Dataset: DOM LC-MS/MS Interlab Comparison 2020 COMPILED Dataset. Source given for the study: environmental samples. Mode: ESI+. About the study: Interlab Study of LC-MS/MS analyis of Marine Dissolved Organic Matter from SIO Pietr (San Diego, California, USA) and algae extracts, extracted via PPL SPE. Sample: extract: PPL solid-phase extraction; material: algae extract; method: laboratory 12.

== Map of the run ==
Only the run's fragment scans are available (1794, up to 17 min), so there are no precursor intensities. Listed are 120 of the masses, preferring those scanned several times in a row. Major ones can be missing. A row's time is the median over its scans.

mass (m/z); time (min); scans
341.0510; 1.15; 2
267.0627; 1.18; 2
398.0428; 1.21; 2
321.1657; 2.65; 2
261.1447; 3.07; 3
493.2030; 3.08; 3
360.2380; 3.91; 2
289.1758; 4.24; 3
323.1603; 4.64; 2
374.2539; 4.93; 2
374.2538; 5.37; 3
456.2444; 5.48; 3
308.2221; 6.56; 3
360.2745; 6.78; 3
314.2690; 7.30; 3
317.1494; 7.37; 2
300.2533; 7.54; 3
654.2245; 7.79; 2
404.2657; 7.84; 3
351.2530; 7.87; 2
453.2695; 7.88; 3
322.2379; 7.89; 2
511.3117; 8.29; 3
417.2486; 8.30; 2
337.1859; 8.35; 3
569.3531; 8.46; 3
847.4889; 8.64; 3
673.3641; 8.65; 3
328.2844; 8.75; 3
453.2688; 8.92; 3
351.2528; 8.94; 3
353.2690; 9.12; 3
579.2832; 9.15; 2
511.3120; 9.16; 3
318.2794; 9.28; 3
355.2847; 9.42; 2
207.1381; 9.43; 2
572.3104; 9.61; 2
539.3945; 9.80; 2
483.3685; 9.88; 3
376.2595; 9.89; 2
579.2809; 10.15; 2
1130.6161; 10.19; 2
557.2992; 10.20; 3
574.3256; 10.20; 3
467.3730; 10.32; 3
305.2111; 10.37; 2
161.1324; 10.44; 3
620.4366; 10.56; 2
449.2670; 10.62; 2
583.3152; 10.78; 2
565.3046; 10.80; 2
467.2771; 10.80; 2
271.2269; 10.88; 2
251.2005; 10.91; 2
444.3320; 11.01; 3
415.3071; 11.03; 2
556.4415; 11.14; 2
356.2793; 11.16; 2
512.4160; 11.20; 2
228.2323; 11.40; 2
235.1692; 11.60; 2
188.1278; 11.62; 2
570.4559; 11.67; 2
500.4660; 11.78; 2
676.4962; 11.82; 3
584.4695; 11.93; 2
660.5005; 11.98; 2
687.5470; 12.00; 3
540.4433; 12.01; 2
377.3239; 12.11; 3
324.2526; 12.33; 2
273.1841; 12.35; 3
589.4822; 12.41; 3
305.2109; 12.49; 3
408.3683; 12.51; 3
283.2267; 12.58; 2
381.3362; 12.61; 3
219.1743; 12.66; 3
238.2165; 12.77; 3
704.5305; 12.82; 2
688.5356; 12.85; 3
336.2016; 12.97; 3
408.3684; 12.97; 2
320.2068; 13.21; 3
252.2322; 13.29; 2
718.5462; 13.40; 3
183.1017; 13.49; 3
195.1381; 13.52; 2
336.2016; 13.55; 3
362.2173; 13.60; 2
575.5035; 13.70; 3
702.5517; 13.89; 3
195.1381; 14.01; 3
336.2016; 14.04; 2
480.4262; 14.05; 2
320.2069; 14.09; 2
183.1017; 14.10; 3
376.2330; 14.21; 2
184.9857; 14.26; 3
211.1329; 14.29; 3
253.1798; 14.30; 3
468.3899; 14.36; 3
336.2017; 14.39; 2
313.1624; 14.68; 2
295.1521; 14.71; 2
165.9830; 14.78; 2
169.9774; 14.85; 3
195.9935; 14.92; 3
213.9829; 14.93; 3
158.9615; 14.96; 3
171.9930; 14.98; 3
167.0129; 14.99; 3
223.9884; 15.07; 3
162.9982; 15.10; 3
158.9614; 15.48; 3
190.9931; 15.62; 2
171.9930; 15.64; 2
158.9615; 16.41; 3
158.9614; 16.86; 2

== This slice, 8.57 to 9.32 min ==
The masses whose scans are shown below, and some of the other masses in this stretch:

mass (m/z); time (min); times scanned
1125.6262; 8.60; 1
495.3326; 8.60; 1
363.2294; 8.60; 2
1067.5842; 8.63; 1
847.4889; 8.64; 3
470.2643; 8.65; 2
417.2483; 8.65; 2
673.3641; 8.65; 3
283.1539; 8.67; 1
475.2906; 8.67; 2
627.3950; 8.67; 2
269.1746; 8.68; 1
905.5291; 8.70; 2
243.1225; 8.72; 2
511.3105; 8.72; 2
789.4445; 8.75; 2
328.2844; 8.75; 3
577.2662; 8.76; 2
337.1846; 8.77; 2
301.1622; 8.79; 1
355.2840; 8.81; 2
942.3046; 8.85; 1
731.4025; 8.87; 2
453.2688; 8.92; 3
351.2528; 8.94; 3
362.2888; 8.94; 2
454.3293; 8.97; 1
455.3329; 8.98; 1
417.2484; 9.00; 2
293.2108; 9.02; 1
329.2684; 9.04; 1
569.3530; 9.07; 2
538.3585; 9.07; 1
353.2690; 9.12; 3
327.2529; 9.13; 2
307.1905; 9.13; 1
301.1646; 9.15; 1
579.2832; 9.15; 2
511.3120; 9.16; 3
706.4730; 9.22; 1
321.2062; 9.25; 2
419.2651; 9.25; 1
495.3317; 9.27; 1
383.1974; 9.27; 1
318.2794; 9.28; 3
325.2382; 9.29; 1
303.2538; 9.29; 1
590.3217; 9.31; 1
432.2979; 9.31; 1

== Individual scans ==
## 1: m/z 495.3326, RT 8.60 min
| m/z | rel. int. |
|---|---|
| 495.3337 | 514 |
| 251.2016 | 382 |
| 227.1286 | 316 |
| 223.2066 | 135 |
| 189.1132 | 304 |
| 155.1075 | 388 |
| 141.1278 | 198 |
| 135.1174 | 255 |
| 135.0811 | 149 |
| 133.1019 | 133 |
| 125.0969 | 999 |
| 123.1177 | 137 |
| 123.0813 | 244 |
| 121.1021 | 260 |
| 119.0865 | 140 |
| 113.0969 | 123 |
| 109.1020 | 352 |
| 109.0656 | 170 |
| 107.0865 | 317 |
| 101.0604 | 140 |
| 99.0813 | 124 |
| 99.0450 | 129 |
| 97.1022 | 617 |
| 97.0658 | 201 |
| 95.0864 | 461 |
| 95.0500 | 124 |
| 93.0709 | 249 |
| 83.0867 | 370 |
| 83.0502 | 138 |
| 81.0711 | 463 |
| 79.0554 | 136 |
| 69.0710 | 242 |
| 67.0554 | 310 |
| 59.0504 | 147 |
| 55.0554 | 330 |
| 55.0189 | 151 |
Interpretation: Best ion formula, uncertain: C28H47O7+. (p = 0.84).
Peak formulas, by exact mass:
- 495.3337 C28H47O7+ precursor
- 251.2016 C16H27O2+
- 227.1286 C12H19O4+
- 223.2066 C15H27O+
- 189.1132 C9H17O4+
- 155.1075 C9H15O2+
- 141.1278 C9H17O+
- 135.0811 C9H11O+
- 119.0865 C9H11+
- 113.0969 C7H13O+
- 109.1020 C8H13+
- 109.0656 C7H9O+
- 107.0865 C8H11+
- 101.0604 C5H9O2+
- 99.0813 C6H11O+
- 99.0450 C5H7O2+
- 97.1022 C7H13+
- 97.0658 C6H9O+
- 95.0864 C7H11+
- 95.0500 C6H7O+
- 93.0709 C7H9+
- 83.0867 C6H11+
- 83.0502 C5H7O+
- 81.0711 C6H9+
- 79.0554 C6H7+
- 69.0710 C5H9+
- 67.0554 C5H7+
- 59.0504 C3H7O+
- 55.0554 C4H7+
- 55.0189 C3H3O+

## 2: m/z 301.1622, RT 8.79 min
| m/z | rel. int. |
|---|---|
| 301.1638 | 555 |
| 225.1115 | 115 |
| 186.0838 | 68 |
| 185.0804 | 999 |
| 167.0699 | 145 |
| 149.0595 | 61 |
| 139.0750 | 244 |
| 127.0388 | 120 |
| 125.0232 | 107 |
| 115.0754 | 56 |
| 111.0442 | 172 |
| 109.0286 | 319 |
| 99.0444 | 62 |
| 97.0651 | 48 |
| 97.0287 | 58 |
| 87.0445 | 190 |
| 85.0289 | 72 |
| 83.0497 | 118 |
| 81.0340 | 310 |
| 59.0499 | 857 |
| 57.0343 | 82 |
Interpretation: Low-mass fragments fit 87.0445 C4H7O2+, 85.0289 C4H5O2+, 83.0497 C5H7O+, 81.0340 C5H5O+, 59.0499 C3H7O+, 57.0343 C3H5O+.

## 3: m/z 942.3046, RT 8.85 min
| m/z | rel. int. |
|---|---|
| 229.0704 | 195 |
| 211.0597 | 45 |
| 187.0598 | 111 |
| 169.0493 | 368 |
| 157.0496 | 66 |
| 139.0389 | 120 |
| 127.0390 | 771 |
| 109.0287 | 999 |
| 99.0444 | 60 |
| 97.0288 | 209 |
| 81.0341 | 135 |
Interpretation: Low-mass fragments fit 97.0288 C5H5O2+, 81.0341 C5H5O+.

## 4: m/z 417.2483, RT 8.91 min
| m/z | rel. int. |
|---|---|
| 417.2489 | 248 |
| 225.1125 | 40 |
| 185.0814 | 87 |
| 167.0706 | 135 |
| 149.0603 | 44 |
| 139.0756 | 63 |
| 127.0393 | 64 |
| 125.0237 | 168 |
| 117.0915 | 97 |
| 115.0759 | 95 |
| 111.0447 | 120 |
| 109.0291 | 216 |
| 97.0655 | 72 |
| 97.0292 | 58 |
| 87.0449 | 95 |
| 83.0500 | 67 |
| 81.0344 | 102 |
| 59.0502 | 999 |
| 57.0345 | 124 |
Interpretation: Best ion formula, uncertain: C21H37O8+. (p = 0.61).
Peak formulas, by exact mass:
- 417.2489 C21H37O8+ precursor
- 185.0814 C9H13O4+
- 167.0706 C9H11O3+
- 149.0603 C9H9O2+
- 139.0756 C8H11O2+
- 127.0393 C6H7O3+
- 125.0237 C6H5O3+
- 117.0915 C6H13O2+
- 115.0759 C6H11O2+
- 111.0447 C6H7O2+
- 109.0291 C6H5O2+
- 97.0655 C6H9O+
- 97.0292 C5H5O2+
- 87.0449 C4H7O2+
- 83.0500 C5H7O+
- 81.0344 C5H5O+
- 59.0502 C3H7O+
- 57.0345 C3H5O+

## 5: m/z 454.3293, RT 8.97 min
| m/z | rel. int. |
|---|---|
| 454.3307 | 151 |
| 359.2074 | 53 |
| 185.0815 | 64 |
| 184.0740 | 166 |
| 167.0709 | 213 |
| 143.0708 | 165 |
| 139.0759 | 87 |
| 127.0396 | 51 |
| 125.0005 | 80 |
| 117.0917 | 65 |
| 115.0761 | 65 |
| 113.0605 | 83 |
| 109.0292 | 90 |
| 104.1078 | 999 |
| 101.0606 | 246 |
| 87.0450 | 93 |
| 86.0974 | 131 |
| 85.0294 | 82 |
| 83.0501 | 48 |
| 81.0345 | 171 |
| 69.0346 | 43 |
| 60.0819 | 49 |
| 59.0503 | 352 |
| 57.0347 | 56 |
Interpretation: Likely the lipid LPC O-14:0 (C22H48NO6P, [M+H]+). (p = 0.82).
Peak formulas, by exact mass:
- 454.3307 C22H49NO6P+ precursor
- 184.0740 C5H15NO4P+
- 167.0709 C9H11O3+
- 143.0708 C7H11O3+
- 139.0759 C8H11O2+
- 127.0396 C6H7O3+
- 125.0005 C2H6O4P+
- 117.0917 C6H13O2+
- 115.0761 C6H11O2+
- 113.0605 C6H9O2+
- 109.0292 C6H5O2+
- 104.1078 C5H14NO+
- 101.0606 C5H9O2+
- 87.0450 C4H7O2+
- 86.0974 C5H12N+
- 85.0294 C4H5O2+
- 83.0501 C5H7O+
- 81.0345 C5H5O+
- 69.0346 C4H5O+
- 60.0819 C3H10N+
- 59.0503 C3H7O+
- 57.0347 C3H5O+

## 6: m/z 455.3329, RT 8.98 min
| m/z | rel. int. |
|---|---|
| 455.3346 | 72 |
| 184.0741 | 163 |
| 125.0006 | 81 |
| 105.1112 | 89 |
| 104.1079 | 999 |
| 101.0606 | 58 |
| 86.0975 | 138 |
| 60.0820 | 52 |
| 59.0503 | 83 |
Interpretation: Low-mass fragments fit 104.1079 C5H14NO+, 101.0606 C5H9O2+, 86.0975 C5H12N+. Possible markers: 104.1079 (choline).

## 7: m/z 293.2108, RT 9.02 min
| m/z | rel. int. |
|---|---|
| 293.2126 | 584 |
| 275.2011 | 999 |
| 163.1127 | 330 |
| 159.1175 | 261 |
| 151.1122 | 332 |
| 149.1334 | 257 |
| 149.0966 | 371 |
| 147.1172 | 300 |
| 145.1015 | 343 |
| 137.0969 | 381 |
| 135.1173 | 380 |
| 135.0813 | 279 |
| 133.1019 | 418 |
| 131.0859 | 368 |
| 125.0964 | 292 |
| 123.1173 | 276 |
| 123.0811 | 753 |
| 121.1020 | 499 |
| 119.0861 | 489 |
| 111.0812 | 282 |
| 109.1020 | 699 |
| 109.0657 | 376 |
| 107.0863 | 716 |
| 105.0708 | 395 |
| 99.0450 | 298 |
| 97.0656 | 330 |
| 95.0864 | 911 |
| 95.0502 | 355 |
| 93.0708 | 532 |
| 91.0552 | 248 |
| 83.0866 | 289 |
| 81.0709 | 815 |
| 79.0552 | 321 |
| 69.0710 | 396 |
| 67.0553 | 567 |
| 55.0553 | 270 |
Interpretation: Likely formula C18H28O3 ([M+H]+, ion C18H29O3+). (p = 0.84). Class: Fatty Acyls.
Peak formulas, by exact mass:
- 293.2126 C18H29O3+ precursor
- 163.1127 C11H15O+
- 159.1175 C12H15+
- 151.1122 C10H15O+
- 149.1334 C11H17+
- 149.0966 C10H13O+
- 147.1172 C11H15+
- 145.1015 C11H13+
- 135.0813 C9H11O+
- 131.0859 C10H11+
- 119.0861 C9H11+
- 111.0812 C7H11O+
- 109.1020 C8H13+
- 109.0657 C7H9O+
- 107.0863 C8H11+
- 105.0708 C8H9+
- 99.0450 C5H7O2+
- 97.0656 C6H9O+
- 95.0864 C7H11+
- 95.0502 C6H7O+
- 93.0708 C7H9+
- 91.0552 C7H7+
- 83.0866 C6H11+
- 81.0709 C6H9+
- 79.0552 C6H7+
- 69.0710 C5H9+
- 67.0553 C5H7+
- 55.0553 C4H7+

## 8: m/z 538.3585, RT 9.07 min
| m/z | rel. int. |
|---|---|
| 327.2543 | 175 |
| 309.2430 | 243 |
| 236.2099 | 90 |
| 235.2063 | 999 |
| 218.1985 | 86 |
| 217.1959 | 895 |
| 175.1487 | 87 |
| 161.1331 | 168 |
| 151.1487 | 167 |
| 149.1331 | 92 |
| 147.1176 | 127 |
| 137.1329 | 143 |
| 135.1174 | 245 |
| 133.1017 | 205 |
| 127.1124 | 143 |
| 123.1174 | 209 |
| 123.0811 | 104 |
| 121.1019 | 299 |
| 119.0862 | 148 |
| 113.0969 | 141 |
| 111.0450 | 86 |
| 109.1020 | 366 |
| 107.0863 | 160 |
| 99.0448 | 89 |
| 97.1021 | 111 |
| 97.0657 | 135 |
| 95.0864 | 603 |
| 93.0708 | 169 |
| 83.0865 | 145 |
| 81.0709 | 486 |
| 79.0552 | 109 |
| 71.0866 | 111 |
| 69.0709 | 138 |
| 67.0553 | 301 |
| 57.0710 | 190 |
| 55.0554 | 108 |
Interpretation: Likely formula C26H48O10 ([M+NH4]+, ion C26H52NO10+). (p = 0.78).
Peak formulas, by exact mass:
- 327.2543 C19H35O4+
- 235.2063 C16H27O+
- 217.1959 C16H25+
- 175.1487 C13H19+
- 161.1331 C12H17+
- 151.1487 C11H19+
- 149.1331 C11H17+
- 147.1176 C11H15+
- 137.1329 C10H17+
- 127.1124 C8H15O+
- 119.0862 C9H11+
- 113.0969 C7H13O+
- 111.0450 C6H7O2+
- 109.1020 C8H13+
- 107.0863 C8H11+
- 99.0448 C5H7O2+
- 97.1021 C7H13+
- 97.0657 C6H9O+
- 95.0864 C7H11+
- 93.0708 C7H9+
- 83.0865 C6H11+
- 81.0709 C6H9+
- 79.0552 C6H7+
- 71.0866 C5H11+
- 69.0709 C5H9+
- 67.0553 C5H7+
- 57.0710 C4H9+
- 55.0554 C4H7+

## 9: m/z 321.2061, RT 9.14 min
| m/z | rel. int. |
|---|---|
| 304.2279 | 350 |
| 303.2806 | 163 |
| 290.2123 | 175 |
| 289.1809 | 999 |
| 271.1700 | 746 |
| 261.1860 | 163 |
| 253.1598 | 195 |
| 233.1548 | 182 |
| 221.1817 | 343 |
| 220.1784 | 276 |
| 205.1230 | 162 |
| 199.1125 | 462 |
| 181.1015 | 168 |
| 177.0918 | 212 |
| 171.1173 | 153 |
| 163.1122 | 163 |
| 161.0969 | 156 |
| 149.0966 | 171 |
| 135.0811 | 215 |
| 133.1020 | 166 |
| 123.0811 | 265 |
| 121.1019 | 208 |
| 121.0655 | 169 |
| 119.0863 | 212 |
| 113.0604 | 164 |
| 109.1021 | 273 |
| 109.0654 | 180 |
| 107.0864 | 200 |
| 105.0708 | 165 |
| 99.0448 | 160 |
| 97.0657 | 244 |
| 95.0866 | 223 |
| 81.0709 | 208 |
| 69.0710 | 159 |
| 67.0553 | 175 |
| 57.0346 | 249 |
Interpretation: A weak lead: FA 18:5;O2 methyl ester, C19H28O4, [M+H]+. (p = 0.50).
Peak formulas, by exact mass:
- 289.1809 C18H25O3+ (CH4O lost)
- 271.1700 C18H23O2+
- 261.1860 C17H25O2+ (C2H4O2 lost)
- 253.1598 C18H21O+
- 233.1548 C15H21O2+ (C4H8O2 lost)
- 205.1230 C13H17O2+
- 177.0918 C11H13O2+
- 171.1173 C13H15+
- 163.1122 C11H15O+
- 161.0969 C11H13O+
- 149.0966 C10H13O+
- 135.0811 C9H11O+
- 121.0655 C8H9O+
- 119.0863 C9H11+
- 113.0604 C6H9O2+
- 109.1021 C8H13+
- 109.0654 C7H9O+
- 107.0864 C8H11+
- 105.0708 C8H9+
- 99.0448 C5H7O2+
- 97.0657 C6H9O+
- 95.0866 C7H11+
- 81.0709 C6H9+
- 69.0710 C5H9+
- 67.0553 C5H7+
- 57.0346 C3H5O+

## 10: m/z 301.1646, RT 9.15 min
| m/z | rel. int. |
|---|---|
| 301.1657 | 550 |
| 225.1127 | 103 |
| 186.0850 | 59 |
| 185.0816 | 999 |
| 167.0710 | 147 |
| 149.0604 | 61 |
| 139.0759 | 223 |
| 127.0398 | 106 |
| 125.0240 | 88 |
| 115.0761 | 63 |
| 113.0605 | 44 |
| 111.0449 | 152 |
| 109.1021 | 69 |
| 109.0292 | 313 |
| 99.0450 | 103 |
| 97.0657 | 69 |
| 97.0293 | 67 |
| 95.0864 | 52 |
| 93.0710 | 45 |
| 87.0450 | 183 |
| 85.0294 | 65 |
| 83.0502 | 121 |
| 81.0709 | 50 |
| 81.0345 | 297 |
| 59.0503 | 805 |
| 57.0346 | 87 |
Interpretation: Likely formula C15H24O6 ([M+H]+, ion C15H25O6+). (p = 0.80).
Ranked candidates for C15H24O6 [M+H]+:
- CC1(C)OC2C3OC(C)(C)OC3C3OC(C)(C)OC3C2O1: 14%
- C=CCOCC1OC2OC(C)(C)OC2C2OC(C)(C)OC12: 4%
- none of these: 82%
Peak formulas, by exact mass:
- 301.1657 C15H25O6+ precursor
- 225.1127 C12H17O4+ (C3H8O2 lost)
- 185.0816 C9H13O4+
- 167.0710 C9H11O3+
- 149.0604 C9H9O2+
- 139.0759 C8H11O2+
- 127.0398 C6H7O3+
- 125.0240 C6H5O3+
- 115.0761 C6H11O2+
- 113.0605 C6H9O2+
- 111.0449 C6H7O2+
- 109.1021 C8H13+
- 109.0292 C6H5O2+
- 99.0450 C5H7O2+
- 97.0657 C6H9O+
- 97.0293 C5H5O2+
- 95.0864 C7H11+
- 93.0710 C7H9+
- 87.0450 C4H7O2+
- 85.0294 C4H5O2+
- 83.0502 C5H7O+
- 81.0709 C6H9+
- 81.0345 C5H5O+
- 59.0503 C3H7O+
- 57.0346 C3H5O+

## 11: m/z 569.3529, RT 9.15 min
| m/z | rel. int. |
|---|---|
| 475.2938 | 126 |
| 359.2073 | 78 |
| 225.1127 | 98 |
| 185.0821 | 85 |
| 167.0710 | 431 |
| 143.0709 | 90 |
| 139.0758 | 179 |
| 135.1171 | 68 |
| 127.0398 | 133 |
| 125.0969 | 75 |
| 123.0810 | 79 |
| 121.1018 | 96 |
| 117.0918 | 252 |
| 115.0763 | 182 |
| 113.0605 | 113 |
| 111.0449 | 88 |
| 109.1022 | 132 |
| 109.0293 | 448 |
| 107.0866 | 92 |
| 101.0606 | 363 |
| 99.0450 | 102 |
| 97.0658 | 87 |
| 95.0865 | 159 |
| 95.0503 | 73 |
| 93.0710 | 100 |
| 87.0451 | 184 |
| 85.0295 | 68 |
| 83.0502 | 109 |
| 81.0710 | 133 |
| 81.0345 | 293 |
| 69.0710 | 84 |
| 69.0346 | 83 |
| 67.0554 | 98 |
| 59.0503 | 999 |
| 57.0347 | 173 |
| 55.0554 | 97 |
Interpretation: Likely formula C27H52O12 ([M+H]+, ion C27H53O12+). (p = 0.72).
Peak formulas, by exact mass:
- 475.2938 C24H43O9+
- 225.1127 C12H17O4+
- 185.0821 C9H13O4+
- 167.0710 C9H11O3+
- 143.0709 C7H11O3+
- 139.0758 C8H11O2+
- 127.0398 C6H7O3+
- 117.0918 C6H13O2+
- 115.0763 C6H11O2+
- 113.0605 C6H9O2+
- 111.0449 C6H7O2+
- 109.1022 C8H13+
- 109.0293 C6H5O2+
- 107.0866 C8H11+
- 101.0606 C5H9O2+
- 99.0450 C5H7O2+
- 97.0658 C6H9O+
- 95.0865 C7H11+
- 95.0503 C6H7O+
- 93.0710 C7H9+
- 87.0451 C4H7O2+
- 85.0295 C4H5O2+
- 83.0502 C5H7O+
- 81.0710 C6H9+
- 81.0345 C5H5O+
- 69.0710 C5H9+
- 69.0346 C4H5O+
- 67.0554 C5H7+
- 59.0503 C3H7O+
- 57.0347 C3H5O+
- 55.0554 C4H7+

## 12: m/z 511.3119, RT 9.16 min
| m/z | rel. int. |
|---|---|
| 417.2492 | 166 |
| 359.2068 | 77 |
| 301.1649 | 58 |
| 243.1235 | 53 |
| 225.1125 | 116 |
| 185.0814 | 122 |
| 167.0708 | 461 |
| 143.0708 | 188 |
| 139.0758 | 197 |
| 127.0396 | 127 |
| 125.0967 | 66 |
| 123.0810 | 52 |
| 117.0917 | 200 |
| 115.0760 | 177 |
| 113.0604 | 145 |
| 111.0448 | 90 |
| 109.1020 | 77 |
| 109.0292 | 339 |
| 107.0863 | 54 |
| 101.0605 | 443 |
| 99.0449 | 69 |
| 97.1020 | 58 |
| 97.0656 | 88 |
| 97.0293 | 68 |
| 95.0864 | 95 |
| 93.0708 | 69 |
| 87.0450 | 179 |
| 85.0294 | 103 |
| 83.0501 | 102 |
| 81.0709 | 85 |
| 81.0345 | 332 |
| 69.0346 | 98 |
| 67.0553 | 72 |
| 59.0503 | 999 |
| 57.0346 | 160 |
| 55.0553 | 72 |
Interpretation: Best ion formula, uncertain: C24H47O11+. (p = 0.58).
Peak formulas, by exact mass:
- 243.1235 C12H19O5+
- 185.0814 C9H13O4+
- 167.0708 C9H11O3+
- 143.0708 C7H11O3+
- 139.0758 C8H11O2+
- 127.0396 C6H7O3+
- 117.0917 C6H13O2+
- 115.0760 C6H11O2+
- 113.0604 C6H9O2+
- 111.0448 C6H7O2+
- 109.1020 C8H13+
- 109.0292 C6H5O2+
- 107.0863 C8H11+
- 101.0605 C5H9O2+
- 99.0449 C5H7O2+
- 97.1020 C7H13+
- 97.0656 C6H9O+
- 97.0293 C5H5O2+
- 95.0864 C7H11+
- 93.0708 C7H9+
- 87.0450 C4H7O2+
- 85.0294 C4H5O2+
- 83.0501 C5H7O+
- 81.0709 C6H9+
- 81.0345 C5H5O+
- 69.0346 C4H5O+
- 67.0553 C5H7+
- 59.0503 C3H7O+
- 57.0346 C3H5O+
- 55.0553 C4H7+

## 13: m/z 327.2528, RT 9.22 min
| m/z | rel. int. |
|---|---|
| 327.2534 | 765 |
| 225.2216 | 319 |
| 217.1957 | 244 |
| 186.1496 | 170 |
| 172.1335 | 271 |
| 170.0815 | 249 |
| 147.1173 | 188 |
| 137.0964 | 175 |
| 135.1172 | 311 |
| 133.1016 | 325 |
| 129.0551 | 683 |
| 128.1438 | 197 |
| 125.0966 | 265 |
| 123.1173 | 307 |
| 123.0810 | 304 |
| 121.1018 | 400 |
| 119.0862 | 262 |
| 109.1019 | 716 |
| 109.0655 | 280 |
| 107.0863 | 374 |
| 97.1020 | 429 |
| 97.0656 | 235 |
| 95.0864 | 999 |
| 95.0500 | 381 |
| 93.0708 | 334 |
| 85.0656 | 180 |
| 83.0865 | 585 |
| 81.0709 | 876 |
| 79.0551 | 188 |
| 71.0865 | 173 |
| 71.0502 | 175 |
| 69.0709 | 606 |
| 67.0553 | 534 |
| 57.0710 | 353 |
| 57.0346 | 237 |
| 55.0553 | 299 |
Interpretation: A weak lead: MG 16:2, C19H34O4, [M+H]+. (p = 0.51).
Peak formulas, by exact mass:
- 327.2534 C19H35O4+ precursor
- 217.1957 C16H25+
- 147.1173 C11H15+
- 129.0551 C6H9O3+
- 119.0862 C9H11+
- 109.1019 C8H13+
- 109.0655 C7H9O+
- 107.0863 C8H11+
- 97.1020 C7H13+
- 97.0656 C6H9O+
- 95.0864 C7H11+
- 95.0500 C6H7O+
- 93.0708 C7H9+
- 85.0656 C5H9O+
- 83.0865 C6H11+
- 81.0709 C6H9+
- 79.0551 C6H7+
- 71.0865 C5H11+
- 71.0502 C4H7O+
- 69.0709 C5H9+
- 67.0553 C5H7+
- 57.0710 C4H9+
- 57.0346 C3H5O+
- 55.0553 C4H7+

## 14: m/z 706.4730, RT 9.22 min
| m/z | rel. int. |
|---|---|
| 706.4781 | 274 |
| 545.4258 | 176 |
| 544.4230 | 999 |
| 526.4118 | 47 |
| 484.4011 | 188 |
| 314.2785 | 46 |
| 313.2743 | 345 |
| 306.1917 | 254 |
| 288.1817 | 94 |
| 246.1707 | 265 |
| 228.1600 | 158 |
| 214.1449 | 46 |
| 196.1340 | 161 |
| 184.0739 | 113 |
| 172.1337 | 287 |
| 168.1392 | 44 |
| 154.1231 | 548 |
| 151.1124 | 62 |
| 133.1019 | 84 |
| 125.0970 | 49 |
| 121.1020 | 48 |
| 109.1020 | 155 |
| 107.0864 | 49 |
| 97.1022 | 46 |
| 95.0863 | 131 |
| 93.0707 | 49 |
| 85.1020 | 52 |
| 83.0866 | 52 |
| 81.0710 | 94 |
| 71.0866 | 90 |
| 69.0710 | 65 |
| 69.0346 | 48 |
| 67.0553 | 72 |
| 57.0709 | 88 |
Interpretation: Likely formula C36H67NO12 ([M+H]+, ion C36H68NO12+). (p = 0.84).
Peak formulas, by exact mass:
- 706.4781 C36H68NO12+ precursor
- 544.4230 C30H58NO7+
- 526.4118 C30H56NO6+
- 484.4011 C28H54NO5+
- 288.1817 C14H26NO5+
- 246.1707 C12H24NO4+
- 228.1600 C12H22NO3+
- 214.1449 C11H20NO3+
- 196.1340 C11H18NO2+
- 172.1337 C9H18NO2+
- 168.1392 C10H18NO+
- 154.1231 C9H16NO+
- 151.1124 C10H15O+
- 109.1020 C8H13+
- 107.0864 C8H11+
- 97.1022 C7H13+
- 95.0863 C7H11+
- 93.0707 C7H9+
- 85.1020 C6H13+
- 83.0866 C6H11+
- 81.0710 C6H9+
- 71.0866 C5H11+
- 69.0710 C5H9+
- 69.0346 C4H5O+
- 67.0553 C5H7+
- 57.0709 C4H9+

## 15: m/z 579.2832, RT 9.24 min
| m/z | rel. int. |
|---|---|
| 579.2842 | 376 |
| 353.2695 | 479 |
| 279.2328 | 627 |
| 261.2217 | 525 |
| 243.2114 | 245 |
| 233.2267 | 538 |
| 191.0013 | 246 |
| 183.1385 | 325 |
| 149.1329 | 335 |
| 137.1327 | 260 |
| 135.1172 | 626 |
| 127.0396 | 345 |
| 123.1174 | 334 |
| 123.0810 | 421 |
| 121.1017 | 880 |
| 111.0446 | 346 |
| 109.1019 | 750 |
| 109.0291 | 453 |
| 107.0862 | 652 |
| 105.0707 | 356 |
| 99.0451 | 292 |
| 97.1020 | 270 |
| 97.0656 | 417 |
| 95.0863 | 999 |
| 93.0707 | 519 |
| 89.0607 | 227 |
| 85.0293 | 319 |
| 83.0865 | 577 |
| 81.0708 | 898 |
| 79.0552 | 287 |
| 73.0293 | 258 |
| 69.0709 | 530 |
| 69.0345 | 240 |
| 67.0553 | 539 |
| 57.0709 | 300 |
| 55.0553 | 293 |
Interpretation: A weak lead: SQMG 16:0, C25H48O11S, [M+Na]+. This ion alone may not settle the call. (p = 0.51).
Peak formulas, by exact mass:
- 579.2842 C25H48NaO11S+ precursor
- 353.2695 C19H38NaO4+
- 279.2328 C18H31O2+
- 261.2217 C16H30NaO+
- 243.2114 C18H27+
- 191.0013 C6H7O5S+
- 183.1385 C11H19O2+
- 149.1329 C11H17+
- 137.1327 C10H17+
- 127.0396 C6H7O3+
- 111.0446 C6H7O2+
- 109.1019 C8H13+
- 109.0291 C6H5O2+
- 107.0862 C8H11+
- 105.0707 C8H9+
- 99.0451 C5H7O2+
- 97.1020 C7H13+
- 97.0656 C6H9O+
- 95.0863 C7H11+
- 93.0707 C7H9+
- 89.0607 C4H9O2+
- 85.0293 C4H5O2+
- 83.0865 C6H11+
- 81.0708 C6H9+
- 79.0552 C6H7+
- 73.0293 C3H5O2+
- 69.0709 C5H9+
- 69.0345 C4H5O+
- 67.0553 C5H7+
- 57.0709 C4H9+
- 55.0553 C4H7+

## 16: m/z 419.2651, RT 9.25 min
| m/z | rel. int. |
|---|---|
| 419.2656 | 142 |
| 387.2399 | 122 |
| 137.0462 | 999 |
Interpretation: Likely formula C22H34N4O4 ([M+H]+, ion C22H35N4O4+). (p = 0.84).
Peak formulas, by exact mass:
- 419.2656 C22H35N4O4+ precursor
- 137.0462 C5H5N4O+

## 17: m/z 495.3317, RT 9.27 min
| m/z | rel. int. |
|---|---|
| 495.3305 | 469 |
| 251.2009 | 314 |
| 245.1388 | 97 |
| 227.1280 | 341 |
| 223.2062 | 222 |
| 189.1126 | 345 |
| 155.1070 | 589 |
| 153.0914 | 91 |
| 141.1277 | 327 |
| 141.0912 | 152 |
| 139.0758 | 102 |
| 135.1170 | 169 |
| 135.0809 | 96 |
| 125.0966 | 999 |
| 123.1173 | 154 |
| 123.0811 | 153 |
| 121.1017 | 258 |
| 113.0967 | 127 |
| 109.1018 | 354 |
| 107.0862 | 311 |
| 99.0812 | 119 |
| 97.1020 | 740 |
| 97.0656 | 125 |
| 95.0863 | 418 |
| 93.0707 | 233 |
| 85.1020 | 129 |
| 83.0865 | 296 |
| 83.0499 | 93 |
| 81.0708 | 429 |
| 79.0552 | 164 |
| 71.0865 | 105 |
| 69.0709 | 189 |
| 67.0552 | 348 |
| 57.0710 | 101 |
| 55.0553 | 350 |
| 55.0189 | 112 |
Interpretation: Best ion formula, uncertain: C28H47O7+. (p = 0.84).
Peak formulas, by exact mass:
- 495.3305 C28H47O7+ precursor
- 223.2062 C15H27O+
- 189.1126 C9H17O4+
- 155.1070 C9H15O2+
- 153.0914 C9H13O2+
- 141.1277 C9H17O+
- 141.0912 C8H13O2+
- 139.0758 C8H11O2+
- 135.0809 C9H11O+
- 113.0967 C7H13O+
- 109.1018 C8H13+
- 107.0862 C8H11+
- 99.0812 C6H11O+
- 97.1020 C7H13+
- 97.0656 C6H9O+
- 95.0863 C7H11+
- 93.0707 C7H9+
- 85.1020 C6H13+
- 83.0865 C6H11+
- 83.0499 C5H7O+
- 81.0708 C6H9+
- 79.0552 C6H7+
- 71.0865 C5H11+
- 69.0709 C5H9+
- 67.0552 C5H7+
- 57.0710 C4H9+
- 55.0553 C4H7+
- 55.0189 C3H3O+

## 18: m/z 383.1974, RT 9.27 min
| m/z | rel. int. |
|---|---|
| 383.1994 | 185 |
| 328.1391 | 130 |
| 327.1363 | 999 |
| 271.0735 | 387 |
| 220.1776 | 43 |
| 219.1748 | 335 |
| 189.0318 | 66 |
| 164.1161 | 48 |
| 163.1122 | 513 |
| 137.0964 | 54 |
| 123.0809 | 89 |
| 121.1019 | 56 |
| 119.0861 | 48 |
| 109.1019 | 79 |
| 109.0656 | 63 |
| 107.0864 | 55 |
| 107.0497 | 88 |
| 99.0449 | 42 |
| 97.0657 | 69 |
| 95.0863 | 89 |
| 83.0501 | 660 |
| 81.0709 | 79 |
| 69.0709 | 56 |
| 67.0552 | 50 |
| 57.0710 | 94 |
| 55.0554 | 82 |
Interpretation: Formula candidates: C22H27N2O4+, score 0.09. Mass differences fit C4H8 to 327.1363. Low-mass fragments fit 109.1019 C8H13+, 109.0656 C7H9O+, 107.0864 C8H11+, 107.0497 C7H7O+, 97.0657 C6H9O+, 95.0863 C7H11+, 83.0501 C5H7O+, 81.0709 C6H9+, 69.0709 C5H9+, 67.0552 C5H7+, 57.0710 C4H9+.

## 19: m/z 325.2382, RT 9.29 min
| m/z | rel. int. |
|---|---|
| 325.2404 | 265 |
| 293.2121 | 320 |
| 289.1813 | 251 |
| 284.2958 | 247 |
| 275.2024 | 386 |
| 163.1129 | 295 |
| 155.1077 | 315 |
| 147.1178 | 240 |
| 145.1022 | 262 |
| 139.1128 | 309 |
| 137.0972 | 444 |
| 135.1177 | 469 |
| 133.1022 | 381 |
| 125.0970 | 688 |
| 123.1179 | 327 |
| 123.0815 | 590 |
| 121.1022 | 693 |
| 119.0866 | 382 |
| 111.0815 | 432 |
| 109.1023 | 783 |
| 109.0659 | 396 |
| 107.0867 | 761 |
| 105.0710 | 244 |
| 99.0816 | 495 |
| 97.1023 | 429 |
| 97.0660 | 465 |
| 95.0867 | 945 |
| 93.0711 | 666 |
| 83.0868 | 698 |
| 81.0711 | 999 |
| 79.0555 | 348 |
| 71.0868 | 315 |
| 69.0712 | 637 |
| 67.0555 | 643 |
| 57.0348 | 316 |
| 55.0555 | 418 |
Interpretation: Composition C19H33O4+; not identified further. This scan alone may not settle the call. (p = 0.97).
Peak formulas, by exact mass:
- 325.2404 C19H33O4+ precursor
- 293.2121 C18H29O3+ (CH4O lost)
- 275.2024 C18H27O2+
- 163.1129 C11H15O+
- 155.1077 C9H15O2+
- 147.1178 C11H15+
- 145.1022 C11H13+
- 139.1128 C9H15O+
- 119.0866 C9H11+
- 111.0815 C7H11O+
- 109.1023 C8H13+
- 109.0659 C7H9O+
- 107.0867 C8H11+
- 105.0710 C8H9+
- 99.0816 C6H11O+
- 97.1023 C7H13+
- 97.0660 C6H9O+
- 95.0867 C7H11+
- 93.0711 C7H9+
- 83.0868 C6H11+
- 81.0711 C6H9+
- 79.0555 C6H7+
- 71.0868 C5H11+
- 69.0712 C5H9+
- 67.0555 C5H7+
- 57.0348 C3H5O+
- 55.0555 C4H7+

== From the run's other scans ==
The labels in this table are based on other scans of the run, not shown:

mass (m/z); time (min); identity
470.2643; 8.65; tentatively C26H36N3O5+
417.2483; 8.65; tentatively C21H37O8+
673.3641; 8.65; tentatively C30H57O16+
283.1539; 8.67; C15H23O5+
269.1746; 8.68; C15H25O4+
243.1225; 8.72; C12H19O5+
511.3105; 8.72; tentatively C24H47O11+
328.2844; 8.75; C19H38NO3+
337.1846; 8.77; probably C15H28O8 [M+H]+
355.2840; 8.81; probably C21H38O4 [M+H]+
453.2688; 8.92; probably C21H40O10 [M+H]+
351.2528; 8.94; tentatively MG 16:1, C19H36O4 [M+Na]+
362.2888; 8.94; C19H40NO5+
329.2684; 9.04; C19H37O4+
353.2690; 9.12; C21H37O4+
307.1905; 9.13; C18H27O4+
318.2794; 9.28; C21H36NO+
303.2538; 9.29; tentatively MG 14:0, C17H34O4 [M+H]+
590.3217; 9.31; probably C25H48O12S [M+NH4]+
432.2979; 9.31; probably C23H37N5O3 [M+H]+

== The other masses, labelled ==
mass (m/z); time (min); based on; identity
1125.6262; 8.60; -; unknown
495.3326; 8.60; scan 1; tentatively C28H47O7+
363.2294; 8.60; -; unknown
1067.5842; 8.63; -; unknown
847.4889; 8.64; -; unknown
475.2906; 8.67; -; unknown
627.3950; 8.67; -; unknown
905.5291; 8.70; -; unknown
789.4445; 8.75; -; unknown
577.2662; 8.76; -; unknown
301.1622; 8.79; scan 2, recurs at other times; unknown (perhaps background, or a peak's tail)
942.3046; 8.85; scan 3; unknown
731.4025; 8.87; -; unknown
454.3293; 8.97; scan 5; likely LPC O-14:0, C22H48NO6P [M+H]+
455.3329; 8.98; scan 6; unknown
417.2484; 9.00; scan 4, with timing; probably [M+H-2H2O]+ of the molecule that gives 453.2688 (C21H40O10)
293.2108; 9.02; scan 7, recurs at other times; probably C18H28O3 [M+H]+ (perhaps background, or a peak's tail)
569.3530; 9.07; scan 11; probably C27H52O12 [M+H]+
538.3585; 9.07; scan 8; probably C26H48O10 [M+NH4]+
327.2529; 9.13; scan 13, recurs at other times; tentatively MG 16:2, C19H34O4 [M+H]+ (perhaps background, or a peak's tail)
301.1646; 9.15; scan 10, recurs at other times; probably C15H24O6 [M+H]+ (perhaps background, or a peak's tail)
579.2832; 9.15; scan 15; tentatively SQMG 16:0, C25H48O11S [M+Na]+
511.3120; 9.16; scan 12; tentatively C24H47O11+
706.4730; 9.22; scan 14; probably C36H67NO12 [M+H]+
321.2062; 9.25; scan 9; tentatively FA 18:5;O2 methyl ester, C19H28O4 [M+H]+
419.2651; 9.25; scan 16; probably C22H34N4O4 [M+H]+
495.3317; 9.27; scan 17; tentatively C28H47O7+
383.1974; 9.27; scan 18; unknown
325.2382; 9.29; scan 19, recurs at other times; probably C19H33O4+ (perhaps background, or a peak's tail)

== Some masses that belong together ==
- At 8.92 min, 2 masses probably come from one molecule, C21H40O10: 453.2688 [M+H]+ and 417.2484 [M+H-2H2O]+.